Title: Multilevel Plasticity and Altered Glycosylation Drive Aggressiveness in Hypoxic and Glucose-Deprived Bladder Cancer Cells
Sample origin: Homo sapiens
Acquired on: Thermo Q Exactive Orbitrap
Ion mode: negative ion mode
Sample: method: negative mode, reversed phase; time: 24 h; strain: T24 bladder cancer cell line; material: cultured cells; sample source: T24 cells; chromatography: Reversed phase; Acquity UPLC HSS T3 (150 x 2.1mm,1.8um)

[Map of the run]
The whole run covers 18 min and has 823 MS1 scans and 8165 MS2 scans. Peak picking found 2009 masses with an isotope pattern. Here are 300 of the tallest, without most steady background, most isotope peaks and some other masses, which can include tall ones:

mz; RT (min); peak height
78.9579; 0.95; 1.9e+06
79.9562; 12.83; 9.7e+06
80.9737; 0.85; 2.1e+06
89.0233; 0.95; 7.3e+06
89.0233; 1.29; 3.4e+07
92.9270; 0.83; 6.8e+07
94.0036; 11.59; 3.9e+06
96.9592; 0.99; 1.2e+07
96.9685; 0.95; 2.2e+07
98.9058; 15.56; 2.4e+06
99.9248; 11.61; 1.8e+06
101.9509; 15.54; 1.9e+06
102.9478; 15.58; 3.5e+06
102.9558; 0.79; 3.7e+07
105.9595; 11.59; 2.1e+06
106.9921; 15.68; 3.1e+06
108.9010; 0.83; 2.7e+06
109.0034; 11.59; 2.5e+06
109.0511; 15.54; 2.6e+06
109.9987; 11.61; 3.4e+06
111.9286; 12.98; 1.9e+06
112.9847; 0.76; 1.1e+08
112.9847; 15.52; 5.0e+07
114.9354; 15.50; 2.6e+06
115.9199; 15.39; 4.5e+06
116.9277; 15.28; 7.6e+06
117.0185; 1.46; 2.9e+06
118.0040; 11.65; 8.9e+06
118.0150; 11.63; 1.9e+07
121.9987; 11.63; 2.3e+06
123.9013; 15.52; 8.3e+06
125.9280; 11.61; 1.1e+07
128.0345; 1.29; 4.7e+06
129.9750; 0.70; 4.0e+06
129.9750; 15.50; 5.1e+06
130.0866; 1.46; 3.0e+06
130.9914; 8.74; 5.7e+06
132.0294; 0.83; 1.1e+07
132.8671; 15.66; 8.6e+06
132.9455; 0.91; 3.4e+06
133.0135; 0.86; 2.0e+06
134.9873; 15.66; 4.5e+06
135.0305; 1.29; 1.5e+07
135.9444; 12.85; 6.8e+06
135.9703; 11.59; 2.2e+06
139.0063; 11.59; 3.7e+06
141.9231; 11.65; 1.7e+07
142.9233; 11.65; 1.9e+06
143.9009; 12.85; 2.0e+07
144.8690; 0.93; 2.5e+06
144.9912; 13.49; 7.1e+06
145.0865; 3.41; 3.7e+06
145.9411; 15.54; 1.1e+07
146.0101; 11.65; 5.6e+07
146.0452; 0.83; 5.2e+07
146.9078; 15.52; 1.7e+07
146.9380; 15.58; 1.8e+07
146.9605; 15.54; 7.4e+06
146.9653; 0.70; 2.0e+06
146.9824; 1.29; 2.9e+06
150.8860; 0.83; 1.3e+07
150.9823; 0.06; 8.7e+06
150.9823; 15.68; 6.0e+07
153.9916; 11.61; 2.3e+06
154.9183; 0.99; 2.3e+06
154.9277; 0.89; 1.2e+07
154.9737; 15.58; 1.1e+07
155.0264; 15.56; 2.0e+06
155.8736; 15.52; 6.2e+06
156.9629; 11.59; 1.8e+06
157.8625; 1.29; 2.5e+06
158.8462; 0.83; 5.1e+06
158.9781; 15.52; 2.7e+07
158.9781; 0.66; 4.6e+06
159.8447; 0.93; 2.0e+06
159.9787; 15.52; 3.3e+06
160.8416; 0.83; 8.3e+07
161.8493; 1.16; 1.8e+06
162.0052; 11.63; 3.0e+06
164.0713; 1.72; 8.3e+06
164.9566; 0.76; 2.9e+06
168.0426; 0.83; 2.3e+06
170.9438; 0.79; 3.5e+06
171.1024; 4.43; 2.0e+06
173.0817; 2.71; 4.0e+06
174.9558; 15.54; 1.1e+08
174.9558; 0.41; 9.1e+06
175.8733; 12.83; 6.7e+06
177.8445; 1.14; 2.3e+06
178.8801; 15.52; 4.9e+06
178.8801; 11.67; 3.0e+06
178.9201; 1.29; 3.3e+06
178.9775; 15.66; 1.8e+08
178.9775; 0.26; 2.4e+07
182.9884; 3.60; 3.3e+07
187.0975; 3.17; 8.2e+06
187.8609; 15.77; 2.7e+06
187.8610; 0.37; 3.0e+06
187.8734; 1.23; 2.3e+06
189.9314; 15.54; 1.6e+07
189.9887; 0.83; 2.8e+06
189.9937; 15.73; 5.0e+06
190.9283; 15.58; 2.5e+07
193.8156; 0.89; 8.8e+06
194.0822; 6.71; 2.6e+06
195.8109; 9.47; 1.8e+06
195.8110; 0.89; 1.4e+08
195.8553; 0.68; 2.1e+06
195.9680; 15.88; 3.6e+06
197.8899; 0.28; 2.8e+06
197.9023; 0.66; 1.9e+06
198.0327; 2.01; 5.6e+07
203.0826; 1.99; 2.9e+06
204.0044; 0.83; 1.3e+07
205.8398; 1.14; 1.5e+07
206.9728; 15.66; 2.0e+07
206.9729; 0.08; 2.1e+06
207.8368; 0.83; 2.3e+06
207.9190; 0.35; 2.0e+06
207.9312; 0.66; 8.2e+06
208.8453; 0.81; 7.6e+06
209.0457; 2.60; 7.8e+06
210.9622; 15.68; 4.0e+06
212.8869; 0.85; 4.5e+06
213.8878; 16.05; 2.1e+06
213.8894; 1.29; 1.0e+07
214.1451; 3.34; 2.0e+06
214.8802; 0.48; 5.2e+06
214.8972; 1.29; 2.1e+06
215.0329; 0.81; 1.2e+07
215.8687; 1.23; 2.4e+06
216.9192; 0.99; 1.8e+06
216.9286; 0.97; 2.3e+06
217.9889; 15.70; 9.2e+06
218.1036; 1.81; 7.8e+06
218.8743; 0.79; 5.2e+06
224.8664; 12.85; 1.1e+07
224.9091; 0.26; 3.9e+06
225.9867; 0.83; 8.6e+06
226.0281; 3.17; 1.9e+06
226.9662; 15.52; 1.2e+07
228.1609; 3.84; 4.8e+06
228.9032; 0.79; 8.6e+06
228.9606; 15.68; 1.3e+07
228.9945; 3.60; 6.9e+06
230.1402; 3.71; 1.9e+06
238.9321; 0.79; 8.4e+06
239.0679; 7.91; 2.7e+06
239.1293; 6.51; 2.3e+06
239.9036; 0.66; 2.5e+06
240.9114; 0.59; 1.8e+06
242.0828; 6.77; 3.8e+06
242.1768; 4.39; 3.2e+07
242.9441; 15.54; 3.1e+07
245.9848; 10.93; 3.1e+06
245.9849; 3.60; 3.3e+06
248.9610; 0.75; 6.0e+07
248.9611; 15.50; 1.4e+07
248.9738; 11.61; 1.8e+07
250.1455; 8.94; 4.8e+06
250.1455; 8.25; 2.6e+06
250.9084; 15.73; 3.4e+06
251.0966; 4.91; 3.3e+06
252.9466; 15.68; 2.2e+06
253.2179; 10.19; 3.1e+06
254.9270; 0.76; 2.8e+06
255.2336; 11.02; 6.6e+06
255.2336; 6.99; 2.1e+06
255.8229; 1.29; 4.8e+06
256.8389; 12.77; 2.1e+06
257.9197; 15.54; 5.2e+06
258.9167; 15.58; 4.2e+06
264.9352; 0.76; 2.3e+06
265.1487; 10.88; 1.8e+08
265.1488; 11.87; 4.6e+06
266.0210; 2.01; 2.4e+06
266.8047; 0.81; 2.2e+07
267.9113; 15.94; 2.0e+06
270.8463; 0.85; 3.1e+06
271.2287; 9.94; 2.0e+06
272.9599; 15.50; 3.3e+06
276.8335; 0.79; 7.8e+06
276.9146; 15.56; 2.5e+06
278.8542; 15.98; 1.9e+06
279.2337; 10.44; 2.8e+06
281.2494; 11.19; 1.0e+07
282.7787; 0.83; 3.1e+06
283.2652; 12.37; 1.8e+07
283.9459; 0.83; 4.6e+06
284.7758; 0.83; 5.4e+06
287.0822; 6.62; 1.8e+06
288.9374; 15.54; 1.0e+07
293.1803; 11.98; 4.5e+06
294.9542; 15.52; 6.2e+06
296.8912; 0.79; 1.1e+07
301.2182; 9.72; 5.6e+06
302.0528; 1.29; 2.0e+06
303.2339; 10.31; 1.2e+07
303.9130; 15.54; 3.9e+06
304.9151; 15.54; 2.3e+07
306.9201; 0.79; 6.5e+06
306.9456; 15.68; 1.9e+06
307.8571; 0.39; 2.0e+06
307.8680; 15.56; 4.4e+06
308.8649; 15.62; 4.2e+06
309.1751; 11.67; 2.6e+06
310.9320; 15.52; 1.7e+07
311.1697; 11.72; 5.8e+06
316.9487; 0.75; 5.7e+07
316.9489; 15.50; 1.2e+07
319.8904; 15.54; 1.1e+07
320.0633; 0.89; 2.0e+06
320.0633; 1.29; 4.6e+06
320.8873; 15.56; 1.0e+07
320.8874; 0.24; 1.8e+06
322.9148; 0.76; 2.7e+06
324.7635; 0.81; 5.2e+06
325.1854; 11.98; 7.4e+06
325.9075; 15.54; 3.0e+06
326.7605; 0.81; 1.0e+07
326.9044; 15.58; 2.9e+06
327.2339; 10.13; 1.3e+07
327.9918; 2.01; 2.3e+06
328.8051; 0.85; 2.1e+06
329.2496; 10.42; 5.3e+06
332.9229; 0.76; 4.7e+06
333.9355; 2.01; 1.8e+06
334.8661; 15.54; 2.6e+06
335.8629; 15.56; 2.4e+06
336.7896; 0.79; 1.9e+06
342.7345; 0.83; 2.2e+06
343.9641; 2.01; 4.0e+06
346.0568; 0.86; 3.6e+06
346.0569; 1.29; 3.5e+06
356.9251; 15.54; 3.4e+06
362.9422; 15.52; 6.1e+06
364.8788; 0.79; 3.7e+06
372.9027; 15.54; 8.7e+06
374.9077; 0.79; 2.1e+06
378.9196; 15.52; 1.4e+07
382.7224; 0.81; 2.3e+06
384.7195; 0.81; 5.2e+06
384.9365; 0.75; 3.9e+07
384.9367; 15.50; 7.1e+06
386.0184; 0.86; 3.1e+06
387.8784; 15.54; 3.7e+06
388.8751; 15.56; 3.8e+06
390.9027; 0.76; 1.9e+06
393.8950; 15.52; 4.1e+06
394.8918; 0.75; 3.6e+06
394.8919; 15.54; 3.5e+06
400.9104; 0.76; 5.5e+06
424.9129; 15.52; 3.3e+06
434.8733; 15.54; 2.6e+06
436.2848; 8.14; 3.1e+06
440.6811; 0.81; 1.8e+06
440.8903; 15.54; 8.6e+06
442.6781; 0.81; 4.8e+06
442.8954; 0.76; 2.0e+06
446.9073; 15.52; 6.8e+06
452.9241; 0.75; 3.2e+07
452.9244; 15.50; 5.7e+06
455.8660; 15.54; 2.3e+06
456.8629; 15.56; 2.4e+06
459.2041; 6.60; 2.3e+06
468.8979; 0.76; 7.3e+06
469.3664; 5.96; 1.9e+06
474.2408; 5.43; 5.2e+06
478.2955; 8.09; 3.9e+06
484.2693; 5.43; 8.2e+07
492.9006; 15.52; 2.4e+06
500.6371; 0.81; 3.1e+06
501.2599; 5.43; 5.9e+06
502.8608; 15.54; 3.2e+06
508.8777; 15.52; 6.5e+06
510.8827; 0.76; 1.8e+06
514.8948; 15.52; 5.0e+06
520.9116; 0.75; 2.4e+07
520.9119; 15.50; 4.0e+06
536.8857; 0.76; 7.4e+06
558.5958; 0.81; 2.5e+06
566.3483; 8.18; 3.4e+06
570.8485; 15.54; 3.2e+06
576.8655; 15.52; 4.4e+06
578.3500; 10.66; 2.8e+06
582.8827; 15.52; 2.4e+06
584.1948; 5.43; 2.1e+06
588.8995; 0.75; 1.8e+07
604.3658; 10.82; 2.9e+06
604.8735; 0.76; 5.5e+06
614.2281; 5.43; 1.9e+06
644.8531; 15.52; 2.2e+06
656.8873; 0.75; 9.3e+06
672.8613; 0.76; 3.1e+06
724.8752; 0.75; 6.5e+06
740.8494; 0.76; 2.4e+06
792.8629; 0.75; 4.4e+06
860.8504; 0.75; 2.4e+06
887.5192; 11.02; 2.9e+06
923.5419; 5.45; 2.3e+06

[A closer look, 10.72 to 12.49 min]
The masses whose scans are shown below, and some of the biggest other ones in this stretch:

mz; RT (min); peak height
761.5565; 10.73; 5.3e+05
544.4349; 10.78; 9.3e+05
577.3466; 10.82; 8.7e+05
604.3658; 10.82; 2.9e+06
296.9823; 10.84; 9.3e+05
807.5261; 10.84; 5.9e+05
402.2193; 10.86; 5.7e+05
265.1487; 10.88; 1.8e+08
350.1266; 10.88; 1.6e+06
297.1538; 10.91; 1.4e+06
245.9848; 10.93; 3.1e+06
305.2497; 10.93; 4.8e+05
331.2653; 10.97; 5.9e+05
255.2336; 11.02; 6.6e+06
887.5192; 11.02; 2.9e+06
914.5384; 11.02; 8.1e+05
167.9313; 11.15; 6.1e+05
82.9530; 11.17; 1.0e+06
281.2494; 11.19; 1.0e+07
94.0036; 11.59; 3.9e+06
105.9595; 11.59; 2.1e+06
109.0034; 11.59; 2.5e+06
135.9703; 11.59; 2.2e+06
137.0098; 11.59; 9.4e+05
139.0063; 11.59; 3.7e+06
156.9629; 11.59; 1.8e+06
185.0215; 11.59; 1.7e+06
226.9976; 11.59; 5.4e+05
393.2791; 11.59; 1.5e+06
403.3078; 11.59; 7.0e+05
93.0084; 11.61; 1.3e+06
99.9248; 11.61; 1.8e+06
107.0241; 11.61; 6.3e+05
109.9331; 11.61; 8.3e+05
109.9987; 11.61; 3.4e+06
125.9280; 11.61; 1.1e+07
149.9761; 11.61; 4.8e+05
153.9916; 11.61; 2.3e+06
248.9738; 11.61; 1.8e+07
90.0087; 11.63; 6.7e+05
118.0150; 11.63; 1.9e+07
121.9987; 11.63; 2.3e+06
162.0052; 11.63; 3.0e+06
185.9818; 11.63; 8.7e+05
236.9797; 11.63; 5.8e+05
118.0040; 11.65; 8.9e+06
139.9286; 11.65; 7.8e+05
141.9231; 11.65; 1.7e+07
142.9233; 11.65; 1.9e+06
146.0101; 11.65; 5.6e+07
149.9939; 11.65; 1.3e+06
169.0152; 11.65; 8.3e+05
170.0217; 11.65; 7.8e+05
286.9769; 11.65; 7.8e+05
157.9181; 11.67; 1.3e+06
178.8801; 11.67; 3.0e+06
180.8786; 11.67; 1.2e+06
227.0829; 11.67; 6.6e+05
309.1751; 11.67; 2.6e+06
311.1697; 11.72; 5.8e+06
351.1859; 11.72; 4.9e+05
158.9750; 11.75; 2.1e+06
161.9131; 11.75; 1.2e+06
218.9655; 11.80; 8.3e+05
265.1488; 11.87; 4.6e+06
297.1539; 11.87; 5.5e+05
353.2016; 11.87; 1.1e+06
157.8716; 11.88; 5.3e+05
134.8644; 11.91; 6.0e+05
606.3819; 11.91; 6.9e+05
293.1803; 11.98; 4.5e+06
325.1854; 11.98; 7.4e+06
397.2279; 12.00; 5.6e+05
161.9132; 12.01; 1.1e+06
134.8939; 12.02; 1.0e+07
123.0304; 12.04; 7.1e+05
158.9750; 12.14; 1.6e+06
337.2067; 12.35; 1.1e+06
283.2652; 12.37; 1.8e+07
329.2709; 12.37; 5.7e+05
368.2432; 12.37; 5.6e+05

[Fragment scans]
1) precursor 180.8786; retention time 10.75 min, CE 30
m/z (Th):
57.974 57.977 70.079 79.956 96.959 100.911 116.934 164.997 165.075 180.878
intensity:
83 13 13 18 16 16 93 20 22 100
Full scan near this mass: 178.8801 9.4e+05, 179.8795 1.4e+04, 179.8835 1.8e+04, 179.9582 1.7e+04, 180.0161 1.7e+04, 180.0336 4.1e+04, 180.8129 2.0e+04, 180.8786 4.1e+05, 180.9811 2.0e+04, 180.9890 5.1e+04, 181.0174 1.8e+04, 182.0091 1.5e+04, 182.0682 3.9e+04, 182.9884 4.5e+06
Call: Likely inorganic or metal-containing ion.

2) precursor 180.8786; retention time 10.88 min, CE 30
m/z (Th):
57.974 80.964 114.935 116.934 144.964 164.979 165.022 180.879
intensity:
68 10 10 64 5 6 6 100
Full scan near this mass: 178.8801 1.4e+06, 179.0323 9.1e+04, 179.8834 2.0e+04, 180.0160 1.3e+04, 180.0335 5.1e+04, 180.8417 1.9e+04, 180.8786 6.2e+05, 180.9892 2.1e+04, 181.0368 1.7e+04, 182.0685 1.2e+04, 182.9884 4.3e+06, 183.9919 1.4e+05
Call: Likely inorganic or metal-containing ion.

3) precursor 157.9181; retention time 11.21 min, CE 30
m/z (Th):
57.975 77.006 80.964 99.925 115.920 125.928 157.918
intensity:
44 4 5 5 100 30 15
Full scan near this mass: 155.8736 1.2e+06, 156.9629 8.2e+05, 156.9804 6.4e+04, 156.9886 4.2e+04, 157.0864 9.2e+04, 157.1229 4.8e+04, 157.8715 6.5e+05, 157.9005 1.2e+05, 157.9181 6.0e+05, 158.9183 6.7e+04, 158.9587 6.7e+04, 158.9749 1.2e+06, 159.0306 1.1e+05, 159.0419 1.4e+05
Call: Likely inorganic or metal-containing ion. The spectrum may be mixed.

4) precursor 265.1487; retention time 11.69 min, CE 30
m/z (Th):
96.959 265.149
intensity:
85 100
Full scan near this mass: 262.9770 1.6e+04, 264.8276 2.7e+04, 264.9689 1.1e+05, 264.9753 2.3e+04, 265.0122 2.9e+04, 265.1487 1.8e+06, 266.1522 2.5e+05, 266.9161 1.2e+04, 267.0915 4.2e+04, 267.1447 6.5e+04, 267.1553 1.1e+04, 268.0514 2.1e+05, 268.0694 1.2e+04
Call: The ion is C12H25O4S-. A better scan would help confirm this.

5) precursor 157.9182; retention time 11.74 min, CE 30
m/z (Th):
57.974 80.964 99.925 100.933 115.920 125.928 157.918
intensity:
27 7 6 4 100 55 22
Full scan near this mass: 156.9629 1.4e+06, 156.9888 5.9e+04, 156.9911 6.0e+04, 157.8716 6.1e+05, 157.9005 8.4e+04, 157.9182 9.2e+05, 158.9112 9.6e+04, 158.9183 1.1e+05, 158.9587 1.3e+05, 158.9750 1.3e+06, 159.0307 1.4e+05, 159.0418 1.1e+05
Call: Likely inorganic or metal-containing ion.

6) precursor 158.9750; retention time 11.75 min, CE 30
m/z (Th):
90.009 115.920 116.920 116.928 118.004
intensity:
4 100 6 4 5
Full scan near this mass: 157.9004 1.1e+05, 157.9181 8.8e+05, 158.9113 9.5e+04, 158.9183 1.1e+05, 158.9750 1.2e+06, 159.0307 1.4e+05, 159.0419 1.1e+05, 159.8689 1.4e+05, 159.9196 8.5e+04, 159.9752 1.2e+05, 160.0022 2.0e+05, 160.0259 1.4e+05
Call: Likely inorganic or metal-containing ion.

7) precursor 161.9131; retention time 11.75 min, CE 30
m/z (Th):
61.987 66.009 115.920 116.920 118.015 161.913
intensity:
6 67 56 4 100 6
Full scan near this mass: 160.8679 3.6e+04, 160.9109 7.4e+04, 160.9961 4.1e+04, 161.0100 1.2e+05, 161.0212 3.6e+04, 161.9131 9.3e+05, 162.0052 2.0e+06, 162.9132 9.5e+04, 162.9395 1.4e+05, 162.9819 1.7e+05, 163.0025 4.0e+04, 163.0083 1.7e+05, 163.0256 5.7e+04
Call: Likely inorganic or metal-containing ion. The spectrum may be mixed.

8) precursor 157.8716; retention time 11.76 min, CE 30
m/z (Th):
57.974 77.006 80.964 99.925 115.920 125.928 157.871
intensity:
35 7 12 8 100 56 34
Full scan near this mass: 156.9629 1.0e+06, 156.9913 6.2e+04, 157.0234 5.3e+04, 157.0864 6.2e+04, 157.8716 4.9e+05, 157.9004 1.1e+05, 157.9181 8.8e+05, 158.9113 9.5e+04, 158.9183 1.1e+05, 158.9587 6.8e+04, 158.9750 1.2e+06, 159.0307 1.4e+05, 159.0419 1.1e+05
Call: Likely inorganic or metal-containing ion. The spectrum may be mixed.

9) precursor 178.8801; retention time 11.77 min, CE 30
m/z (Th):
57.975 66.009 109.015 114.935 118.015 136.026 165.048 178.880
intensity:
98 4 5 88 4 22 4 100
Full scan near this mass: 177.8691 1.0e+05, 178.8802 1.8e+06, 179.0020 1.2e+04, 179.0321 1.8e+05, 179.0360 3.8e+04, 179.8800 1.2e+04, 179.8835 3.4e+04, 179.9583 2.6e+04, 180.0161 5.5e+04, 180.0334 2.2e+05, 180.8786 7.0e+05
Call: Likely inorganic or metal-containing ion.

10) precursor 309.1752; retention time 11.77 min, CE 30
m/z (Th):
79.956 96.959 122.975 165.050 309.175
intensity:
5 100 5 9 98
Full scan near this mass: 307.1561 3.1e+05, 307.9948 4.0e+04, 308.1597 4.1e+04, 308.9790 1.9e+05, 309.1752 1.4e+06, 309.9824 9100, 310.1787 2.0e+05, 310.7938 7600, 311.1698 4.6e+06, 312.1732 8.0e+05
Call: Best ion formula, uncertain: C14H29O5S-. A better scan would help confirm this.

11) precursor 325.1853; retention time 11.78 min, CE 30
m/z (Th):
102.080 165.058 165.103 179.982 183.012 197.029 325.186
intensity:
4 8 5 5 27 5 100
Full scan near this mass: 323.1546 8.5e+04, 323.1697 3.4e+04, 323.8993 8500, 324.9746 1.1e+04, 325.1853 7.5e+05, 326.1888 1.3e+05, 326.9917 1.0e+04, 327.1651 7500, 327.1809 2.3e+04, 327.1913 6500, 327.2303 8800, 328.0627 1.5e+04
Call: Tentatively Dodecylbenzenesulfonic acid, CCCCCCCCCCCCc1ccc(S(=O)(=O)O)cc1 or a related isomer (C18H30O3S, [M-H]-). A better scan would help confirm this.
Peaks: 325.186: precursor; 197.029: C9H9O3S-; 183.012: C8H7O3S-

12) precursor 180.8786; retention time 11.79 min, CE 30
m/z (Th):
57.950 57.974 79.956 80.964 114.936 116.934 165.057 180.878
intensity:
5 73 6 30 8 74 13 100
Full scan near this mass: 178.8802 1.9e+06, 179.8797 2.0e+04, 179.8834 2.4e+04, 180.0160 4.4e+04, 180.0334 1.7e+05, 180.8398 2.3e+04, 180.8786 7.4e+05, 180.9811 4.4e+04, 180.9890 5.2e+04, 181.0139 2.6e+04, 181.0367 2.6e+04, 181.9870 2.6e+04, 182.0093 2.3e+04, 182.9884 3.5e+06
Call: Likely inorganic or metal-containing ion.

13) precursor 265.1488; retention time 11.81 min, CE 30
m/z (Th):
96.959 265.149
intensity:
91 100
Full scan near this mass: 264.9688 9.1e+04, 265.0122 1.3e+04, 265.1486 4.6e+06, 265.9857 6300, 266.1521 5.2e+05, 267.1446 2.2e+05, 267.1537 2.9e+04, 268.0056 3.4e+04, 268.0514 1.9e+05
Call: The ion is C12H25O4S-. A better scan would help confirm this.

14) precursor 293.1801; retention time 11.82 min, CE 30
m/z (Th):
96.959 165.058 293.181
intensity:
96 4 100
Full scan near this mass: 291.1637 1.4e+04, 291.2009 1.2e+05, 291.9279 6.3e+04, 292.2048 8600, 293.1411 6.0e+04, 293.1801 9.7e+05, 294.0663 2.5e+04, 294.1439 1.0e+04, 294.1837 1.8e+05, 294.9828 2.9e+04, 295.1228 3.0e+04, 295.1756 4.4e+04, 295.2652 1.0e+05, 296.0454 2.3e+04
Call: The ion is C14H29O4S-. A better scan would help confirm this.

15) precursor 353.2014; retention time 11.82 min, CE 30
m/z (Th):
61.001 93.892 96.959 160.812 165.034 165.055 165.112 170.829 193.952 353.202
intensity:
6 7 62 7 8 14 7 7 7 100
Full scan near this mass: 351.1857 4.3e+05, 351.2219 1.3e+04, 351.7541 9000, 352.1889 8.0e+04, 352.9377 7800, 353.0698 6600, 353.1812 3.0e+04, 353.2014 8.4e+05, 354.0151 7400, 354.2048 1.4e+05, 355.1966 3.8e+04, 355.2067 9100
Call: Best ion formula, uncertain: C16H33O6S-. A better scan would help confirm this.

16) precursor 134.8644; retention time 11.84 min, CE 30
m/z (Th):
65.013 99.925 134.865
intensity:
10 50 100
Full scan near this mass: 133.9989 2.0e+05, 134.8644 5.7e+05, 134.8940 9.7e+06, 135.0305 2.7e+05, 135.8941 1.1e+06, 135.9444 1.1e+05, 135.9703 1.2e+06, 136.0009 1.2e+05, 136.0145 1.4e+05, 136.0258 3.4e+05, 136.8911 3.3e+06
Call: Likely inorganic or metal-containing ion. A better scan would help confirm this. The spectrum may be mixed.

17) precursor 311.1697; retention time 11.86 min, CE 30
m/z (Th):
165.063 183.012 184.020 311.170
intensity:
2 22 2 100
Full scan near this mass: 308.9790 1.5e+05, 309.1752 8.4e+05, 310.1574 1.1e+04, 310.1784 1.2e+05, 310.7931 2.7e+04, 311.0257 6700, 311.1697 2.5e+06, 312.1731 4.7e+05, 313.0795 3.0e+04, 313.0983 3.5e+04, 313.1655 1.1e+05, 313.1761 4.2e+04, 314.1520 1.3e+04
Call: C17H27O3S-; most likely C17H28O3S as [M-H]-. No structure assigned. A better scan would help confirm this.
Chance of each structure for C17H28O3S [M-H]-: 4-undecan-3-ylbenzenesulfonic acid, CCCCCCCCC(CC)c1ccc(S(=O)(=O)O)cc1 12%; 4-undecan-6-ylbenzenesulfonic acid, CCCCCC(CCCCC)c1ccc(S(=O)(=O)O)cc1 10%; C11-LAS, CCCCCCC(CCCC)c1ccc(S(=O)(=O)O)cc1 6%; 4-undecan-2-ylbenzenesulfonic acid, CCCCCCCCCC(C)c1ccc(S(=O)(=O)O)cc1 6%; not listed 66%
Peaks: 311.170: precursor; 183.012: C8H7O3S-

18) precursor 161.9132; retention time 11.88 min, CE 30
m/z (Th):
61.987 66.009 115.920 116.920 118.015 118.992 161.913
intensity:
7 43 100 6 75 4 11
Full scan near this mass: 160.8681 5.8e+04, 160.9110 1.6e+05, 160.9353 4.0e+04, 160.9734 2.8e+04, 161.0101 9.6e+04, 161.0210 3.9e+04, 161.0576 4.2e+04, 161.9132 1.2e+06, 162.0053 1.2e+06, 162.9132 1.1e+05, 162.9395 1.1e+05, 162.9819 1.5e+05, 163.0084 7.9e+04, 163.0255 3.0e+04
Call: Likely inorganic or metal-containing ion. The spectrum may be mixed.

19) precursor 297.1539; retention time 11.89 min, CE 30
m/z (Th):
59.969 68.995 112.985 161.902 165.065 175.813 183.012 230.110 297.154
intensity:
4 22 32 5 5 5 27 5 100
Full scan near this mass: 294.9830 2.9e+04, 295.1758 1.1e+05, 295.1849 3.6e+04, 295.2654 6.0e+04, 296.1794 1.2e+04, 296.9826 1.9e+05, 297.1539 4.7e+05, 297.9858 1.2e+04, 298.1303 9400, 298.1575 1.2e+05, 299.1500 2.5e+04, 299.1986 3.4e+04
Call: Best ion formula, uncertain: C16H25O3S-. The call may need more than this one scan.

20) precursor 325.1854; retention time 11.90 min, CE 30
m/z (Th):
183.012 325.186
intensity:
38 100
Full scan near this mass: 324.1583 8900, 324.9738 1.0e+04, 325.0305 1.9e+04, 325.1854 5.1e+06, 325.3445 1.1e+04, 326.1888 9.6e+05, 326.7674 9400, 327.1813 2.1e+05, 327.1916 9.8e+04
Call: Tentatively 4-dodecan-6-ylbenzenesulfonic acid, CCCCCCC(CCCCC)c1ccc(S(=O)(=O)O)cc1 or a related isomer (C18H30O3S, [M-H]-).
Peaks: 325.186: precursor; 183.012: C8H7O3S-

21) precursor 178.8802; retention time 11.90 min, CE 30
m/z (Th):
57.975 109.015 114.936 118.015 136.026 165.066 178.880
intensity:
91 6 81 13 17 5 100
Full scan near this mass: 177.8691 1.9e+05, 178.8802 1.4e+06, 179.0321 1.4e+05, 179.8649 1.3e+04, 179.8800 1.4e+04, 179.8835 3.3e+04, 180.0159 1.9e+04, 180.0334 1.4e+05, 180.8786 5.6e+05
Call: Likely inorganic or metal-containing ion.

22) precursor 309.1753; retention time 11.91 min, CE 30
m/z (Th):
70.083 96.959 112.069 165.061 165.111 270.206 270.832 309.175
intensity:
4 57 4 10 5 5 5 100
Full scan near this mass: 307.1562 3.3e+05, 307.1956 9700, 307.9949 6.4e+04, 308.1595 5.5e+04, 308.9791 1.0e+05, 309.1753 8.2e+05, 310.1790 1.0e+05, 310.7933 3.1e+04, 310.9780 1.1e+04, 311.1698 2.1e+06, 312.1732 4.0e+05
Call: Best ion formula, uncertain: C14H29O5S-. A better scan would help confirm this.

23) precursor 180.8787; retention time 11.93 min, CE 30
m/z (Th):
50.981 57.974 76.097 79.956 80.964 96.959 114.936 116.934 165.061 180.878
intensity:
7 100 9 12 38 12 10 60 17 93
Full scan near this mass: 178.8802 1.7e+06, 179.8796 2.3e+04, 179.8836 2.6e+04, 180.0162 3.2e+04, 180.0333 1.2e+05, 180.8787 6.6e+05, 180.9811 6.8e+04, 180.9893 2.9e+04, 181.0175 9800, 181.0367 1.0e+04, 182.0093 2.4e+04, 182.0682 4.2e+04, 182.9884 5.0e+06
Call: Likely inorganic or metal-containing ion.

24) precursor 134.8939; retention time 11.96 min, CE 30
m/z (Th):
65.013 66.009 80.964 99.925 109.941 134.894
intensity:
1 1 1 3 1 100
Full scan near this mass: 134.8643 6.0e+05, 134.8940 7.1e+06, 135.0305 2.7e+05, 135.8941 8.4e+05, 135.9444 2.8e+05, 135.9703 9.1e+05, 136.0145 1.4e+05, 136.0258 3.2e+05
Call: Likely inorganic or metal-containing ion.

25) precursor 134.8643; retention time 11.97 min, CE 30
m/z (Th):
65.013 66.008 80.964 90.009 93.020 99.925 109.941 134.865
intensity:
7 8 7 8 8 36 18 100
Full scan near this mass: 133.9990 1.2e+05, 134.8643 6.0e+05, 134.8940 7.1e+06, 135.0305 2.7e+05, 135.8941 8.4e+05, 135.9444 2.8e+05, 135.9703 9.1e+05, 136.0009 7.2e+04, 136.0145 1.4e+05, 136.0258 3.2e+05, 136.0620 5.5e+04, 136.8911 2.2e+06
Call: Likely inorganic or metal-containing ion. The spectrum may be mixed.

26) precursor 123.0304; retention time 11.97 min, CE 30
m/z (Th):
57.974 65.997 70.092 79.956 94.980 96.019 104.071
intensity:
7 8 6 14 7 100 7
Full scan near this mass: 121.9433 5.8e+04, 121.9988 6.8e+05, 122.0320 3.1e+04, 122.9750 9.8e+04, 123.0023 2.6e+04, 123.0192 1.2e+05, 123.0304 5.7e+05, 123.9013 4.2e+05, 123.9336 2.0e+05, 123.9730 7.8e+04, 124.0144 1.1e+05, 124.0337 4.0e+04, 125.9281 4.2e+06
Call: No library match. Formula: undetermined. Losses from the precursor: HCN to 96.019.

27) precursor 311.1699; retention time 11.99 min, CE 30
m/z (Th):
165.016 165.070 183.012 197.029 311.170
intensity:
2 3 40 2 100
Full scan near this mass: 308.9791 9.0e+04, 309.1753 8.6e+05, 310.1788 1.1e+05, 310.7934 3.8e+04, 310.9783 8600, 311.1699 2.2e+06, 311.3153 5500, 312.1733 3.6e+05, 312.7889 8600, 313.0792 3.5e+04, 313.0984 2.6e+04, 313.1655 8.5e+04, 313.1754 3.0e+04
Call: C17H27O3S-; most likely C17H28O3S as [M-H]-. No structure assigned. A better scan would help confirm this.
Chance of each structure for C17H28O3S [M-H]-: 4-undecan-3-ylbenzenesulfonic acid, CCCCCCCCC(CC)c1ccc(S(=O)(=O)O)cc1 12%; 4-undecan-6-ylbenzenesulfonic acid, CCCCCC(CCCCC)c1ccc(S(=O)(=O)O)cc1 10%; C11-LAS, CCCCCCC(CCCC)c1ccc(S(=O)(=O)O)cc1 6%; 4-undecan-2-ylbenzenesulfonic acid, CCCCCCCCCC(C)c1ccc(S(=O)(=O)O)cc1 6%; not listed 66%
Peaks: 311.170: precursor; 197.029: C9H9O3S-; 183.012: C8H7O3S-

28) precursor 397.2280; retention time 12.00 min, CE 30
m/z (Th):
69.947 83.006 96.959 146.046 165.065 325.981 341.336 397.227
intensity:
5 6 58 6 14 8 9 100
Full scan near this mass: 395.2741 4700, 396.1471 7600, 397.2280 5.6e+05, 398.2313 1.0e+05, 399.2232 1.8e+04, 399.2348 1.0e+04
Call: Best ion formula, uncertain: C18H37O7S-. A better scan would help confirm this.

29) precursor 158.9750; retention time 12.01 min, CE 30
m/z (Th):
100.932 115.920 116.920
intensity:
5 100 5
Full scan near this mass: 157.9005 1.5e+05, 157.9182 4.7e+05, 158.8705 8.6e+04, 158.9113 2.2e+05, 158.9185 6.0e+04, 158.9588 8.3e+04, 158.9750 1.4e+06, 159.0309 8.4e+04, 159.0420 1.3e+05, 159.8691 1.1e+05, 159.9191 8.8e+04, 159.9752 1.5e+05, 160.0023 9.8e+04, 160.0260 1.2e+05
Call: Likely inorganic or metal-containing ion.

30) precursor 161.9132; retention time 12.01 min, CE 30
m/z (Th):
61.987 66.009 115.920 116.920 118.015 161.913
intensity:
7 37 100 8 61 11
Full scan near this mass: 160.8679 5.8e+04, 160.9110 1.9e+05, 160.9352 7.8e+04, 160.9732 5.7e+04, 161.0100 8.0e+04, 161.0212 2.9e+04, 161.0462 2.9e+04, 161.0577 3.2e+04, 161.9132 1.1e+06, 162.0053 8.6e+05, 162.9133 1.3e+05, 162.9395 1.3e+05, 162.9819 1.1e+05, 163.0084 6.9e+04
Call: Likely inorganic or metal-containing ion.

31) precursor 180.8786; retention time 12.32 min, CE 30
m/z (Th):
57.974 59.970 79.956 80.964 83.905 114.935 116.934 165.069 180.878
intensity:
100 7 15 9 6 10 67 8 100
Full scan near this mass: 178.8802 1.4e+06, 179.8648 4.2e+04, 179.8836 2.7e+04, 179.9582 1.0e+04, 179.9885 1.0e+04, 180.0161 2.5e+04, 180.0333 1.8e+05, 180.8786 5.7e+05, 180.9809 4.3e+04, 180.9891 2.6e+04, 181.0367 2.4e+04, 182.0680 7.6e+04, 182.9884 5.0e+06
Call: Likely inorganic or metal-containing ion.

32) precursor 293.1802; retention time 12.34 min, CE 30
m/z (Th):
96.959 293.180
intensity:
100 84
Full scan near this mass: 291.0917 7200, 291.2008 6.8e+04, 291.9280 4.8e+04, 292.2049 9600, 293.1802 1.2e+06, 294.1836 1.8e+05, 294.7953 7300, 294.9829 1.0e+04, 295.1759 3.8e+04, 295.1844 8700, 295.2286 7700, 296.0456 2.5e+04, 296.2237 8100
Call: The ion is C14H29O4S-. A better scan would help confirm this.

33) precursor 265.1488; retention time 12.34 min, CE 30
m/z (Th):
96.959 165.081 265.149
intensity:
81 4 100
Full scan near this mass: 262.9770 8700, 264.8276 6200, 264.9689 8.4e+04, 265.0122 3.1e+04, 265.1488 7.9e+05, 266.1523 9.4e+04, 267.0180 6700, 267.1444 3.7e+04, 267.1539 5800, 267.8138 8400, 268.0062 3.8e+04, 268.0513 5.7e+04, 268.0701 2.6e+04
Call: The ion is C12H25O4S-. A better scan would help confirm this.

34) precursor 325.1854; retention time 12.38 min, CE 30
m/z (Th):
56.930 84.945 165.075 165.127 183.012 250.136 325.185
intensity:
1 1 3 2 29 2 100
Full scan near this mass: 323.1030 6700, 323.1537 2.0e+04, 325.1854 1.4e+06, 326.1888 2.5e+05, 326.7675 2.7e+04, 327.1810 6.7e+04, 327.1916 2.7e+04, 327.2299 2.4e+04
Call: C18H29O3S-; most likely C18H30O3S as [M-H]-. No structure assigned. A better scan would help confirm this.
Chance of each structure for C18H30O3S [M-H]-: Dodecylbenzenesulfonic acid, CCCCCCCCCCCCc1ccc(S(=O)(=O)O)cc1 44%; 4-dodecan-3-ylbenzenesulfonic acid, CCCCCCCCCC(CC)c1ccc(S(=O)(=O)O)cc1 11%; not listed 45%
Peaks: 325.185: precursor; 183.012: C8H7O3S-; 165.075: C10H13S-

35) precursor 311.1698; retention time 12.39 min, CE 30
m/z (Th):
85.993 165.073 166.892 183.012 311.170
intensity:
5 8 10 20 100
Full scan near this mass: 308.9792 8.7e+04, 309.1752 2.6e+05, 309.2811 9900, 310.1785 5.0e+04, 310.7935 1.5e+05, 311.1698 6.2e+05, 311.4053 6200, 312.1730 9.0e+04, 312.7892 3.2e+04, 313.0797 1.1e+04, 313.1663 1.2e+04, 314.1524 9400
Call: Best ion formula, uncertain: C17H27O3S-. A better scan would help confirm this.
Chance of each structure for C17H28O3S [M-H]-: 4-undecan-3-ylbenzenesulfonic acid, CCCCCCCCC(CC)c1ccc(S(=O)(=O)O)cc1 26%; C11-LAS, CCCCCCC(CCCC)c1ccc(S(=O)(=O)O)cc1 4%; not listed 70%
Peaks: 311.170: precursor; 183.012: C8H7O3S-; 165.073: C13H9-

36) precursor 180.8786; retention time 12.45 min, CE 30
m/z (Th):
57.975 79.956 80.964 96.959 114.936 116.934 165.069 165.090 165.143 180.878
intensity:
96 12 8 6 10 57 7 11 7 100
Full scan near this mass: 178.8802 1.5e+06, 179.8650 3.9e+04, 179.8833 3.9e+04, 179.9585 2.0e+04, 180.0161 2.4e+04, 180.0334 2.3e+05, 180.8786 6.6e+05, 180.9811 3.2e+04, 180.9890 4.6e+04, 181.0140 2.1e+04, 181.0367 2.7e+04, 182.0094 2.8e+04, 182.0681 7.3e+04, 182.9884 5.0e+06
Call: Likely inorganic or metal-containing ion.

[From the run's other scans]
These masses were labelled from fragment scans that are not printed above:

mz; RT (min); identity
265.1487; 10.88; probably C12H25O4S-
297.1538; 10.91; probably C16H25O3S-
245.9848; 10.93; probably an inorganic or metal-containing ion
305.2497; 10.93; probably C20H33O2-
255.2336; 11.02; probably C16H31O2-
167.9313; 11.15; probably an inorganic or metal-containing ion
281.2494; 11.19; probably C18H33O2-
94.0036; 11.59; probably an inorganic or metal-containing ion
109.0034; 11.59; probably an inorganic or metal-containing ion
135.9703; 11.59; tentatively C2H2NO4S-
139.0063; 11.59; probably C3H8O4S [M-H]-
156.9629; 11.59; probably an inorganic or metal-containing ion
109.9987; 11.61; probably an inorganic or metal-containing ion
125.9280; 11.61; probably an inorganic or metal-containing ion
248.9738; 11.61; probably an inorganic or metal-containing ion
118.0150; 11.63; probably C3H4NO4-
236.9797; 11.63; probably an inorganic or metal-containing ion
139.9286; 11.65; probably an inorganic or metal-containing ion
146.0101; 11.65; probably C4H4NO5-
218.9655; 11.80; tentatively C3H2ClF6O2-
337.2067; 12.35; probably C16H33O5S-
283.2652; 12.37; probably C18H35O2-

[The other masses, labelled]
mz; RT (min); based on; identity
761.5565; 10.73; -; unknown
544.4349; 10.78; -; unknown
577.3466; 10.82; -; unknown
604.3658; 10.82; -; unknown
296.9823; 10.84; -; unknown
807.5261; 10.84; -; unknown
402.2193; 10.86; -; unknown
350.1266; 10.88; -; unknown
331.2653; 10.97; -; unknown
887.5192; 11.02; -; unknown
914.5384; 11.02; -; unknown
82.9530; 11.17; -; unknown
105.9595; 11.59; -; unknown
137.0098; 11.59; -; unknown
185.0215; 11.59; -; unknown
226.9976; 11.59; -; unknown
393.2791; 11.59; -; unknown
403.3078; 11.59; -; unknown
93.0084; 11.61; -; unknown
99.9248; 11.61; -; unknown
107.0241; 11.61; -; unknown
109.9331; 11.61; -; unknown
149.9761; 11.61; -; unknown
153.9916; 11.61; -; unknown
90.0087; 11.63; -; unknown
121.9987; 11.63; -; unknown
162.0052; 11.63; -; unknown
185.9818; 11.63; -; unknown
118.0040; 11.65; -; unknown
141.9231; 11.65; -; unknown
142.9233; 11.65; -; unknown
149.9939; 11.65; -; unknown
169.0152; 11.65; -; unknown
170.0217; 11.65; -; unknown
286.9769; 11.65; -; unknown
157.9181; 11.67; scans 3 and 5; probably an inorganic or metal-containing ion
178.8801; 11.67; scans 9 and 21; probably an inorganic or metal-containing ion
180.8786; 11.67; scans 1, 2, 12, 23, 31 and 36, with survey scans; probably an isotope peak of 178.8801
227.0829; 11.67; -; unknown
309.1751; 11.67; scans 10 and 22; tentatively C14H29O5S-
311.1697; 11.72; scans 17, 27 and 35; probably C17H28O3S [M-H]-
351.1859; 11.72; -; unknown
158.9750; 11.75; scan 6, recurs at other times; probably an inorganic or metal-containing ion (perhaps background, or a peak's tail)
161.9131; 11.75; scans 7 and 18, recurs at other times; probably an inorganic or metal-containing ion (perhaps background, or a peak's tail)
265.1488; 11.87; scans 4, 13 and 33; probably C12H25O4S-
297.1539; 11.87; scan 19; tentatively C16H25O3S-
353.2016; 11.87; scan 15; tentatively C16H33O6S-
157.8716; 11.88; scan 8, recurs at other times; probably an inorganic or metal-containing ion (perhaps background, or a peak's tail)
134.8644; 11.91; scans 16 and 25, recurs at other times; probably an inorganic or metal-containing ion (perhaps background, or a peak's tail)
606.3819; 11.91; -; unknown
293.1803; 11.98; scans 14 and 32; probably C14H29O4S-
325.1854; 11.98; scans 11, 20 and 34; tentatively Dodecylbenzenesulfonic acid or an isomer, C18H30O3S [M-H]-, usually a lab contaminant
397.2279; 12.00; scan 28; tentatively C18H37O7S-
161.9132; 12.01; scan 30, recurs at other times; probably an inorganic or metal-containing ion (perhaps background, or a peak's tail)
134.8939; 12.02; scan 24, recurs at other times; probably an inorganic or metal-containing ion (perhaps background, or a peak's tail)
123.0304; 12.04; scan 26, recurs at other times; unknown (perhaps background, or a peak's tail)
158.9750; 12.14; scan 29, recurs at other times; probably an inorganic or metal-containing ion (perhaps background, or a peak's tail)
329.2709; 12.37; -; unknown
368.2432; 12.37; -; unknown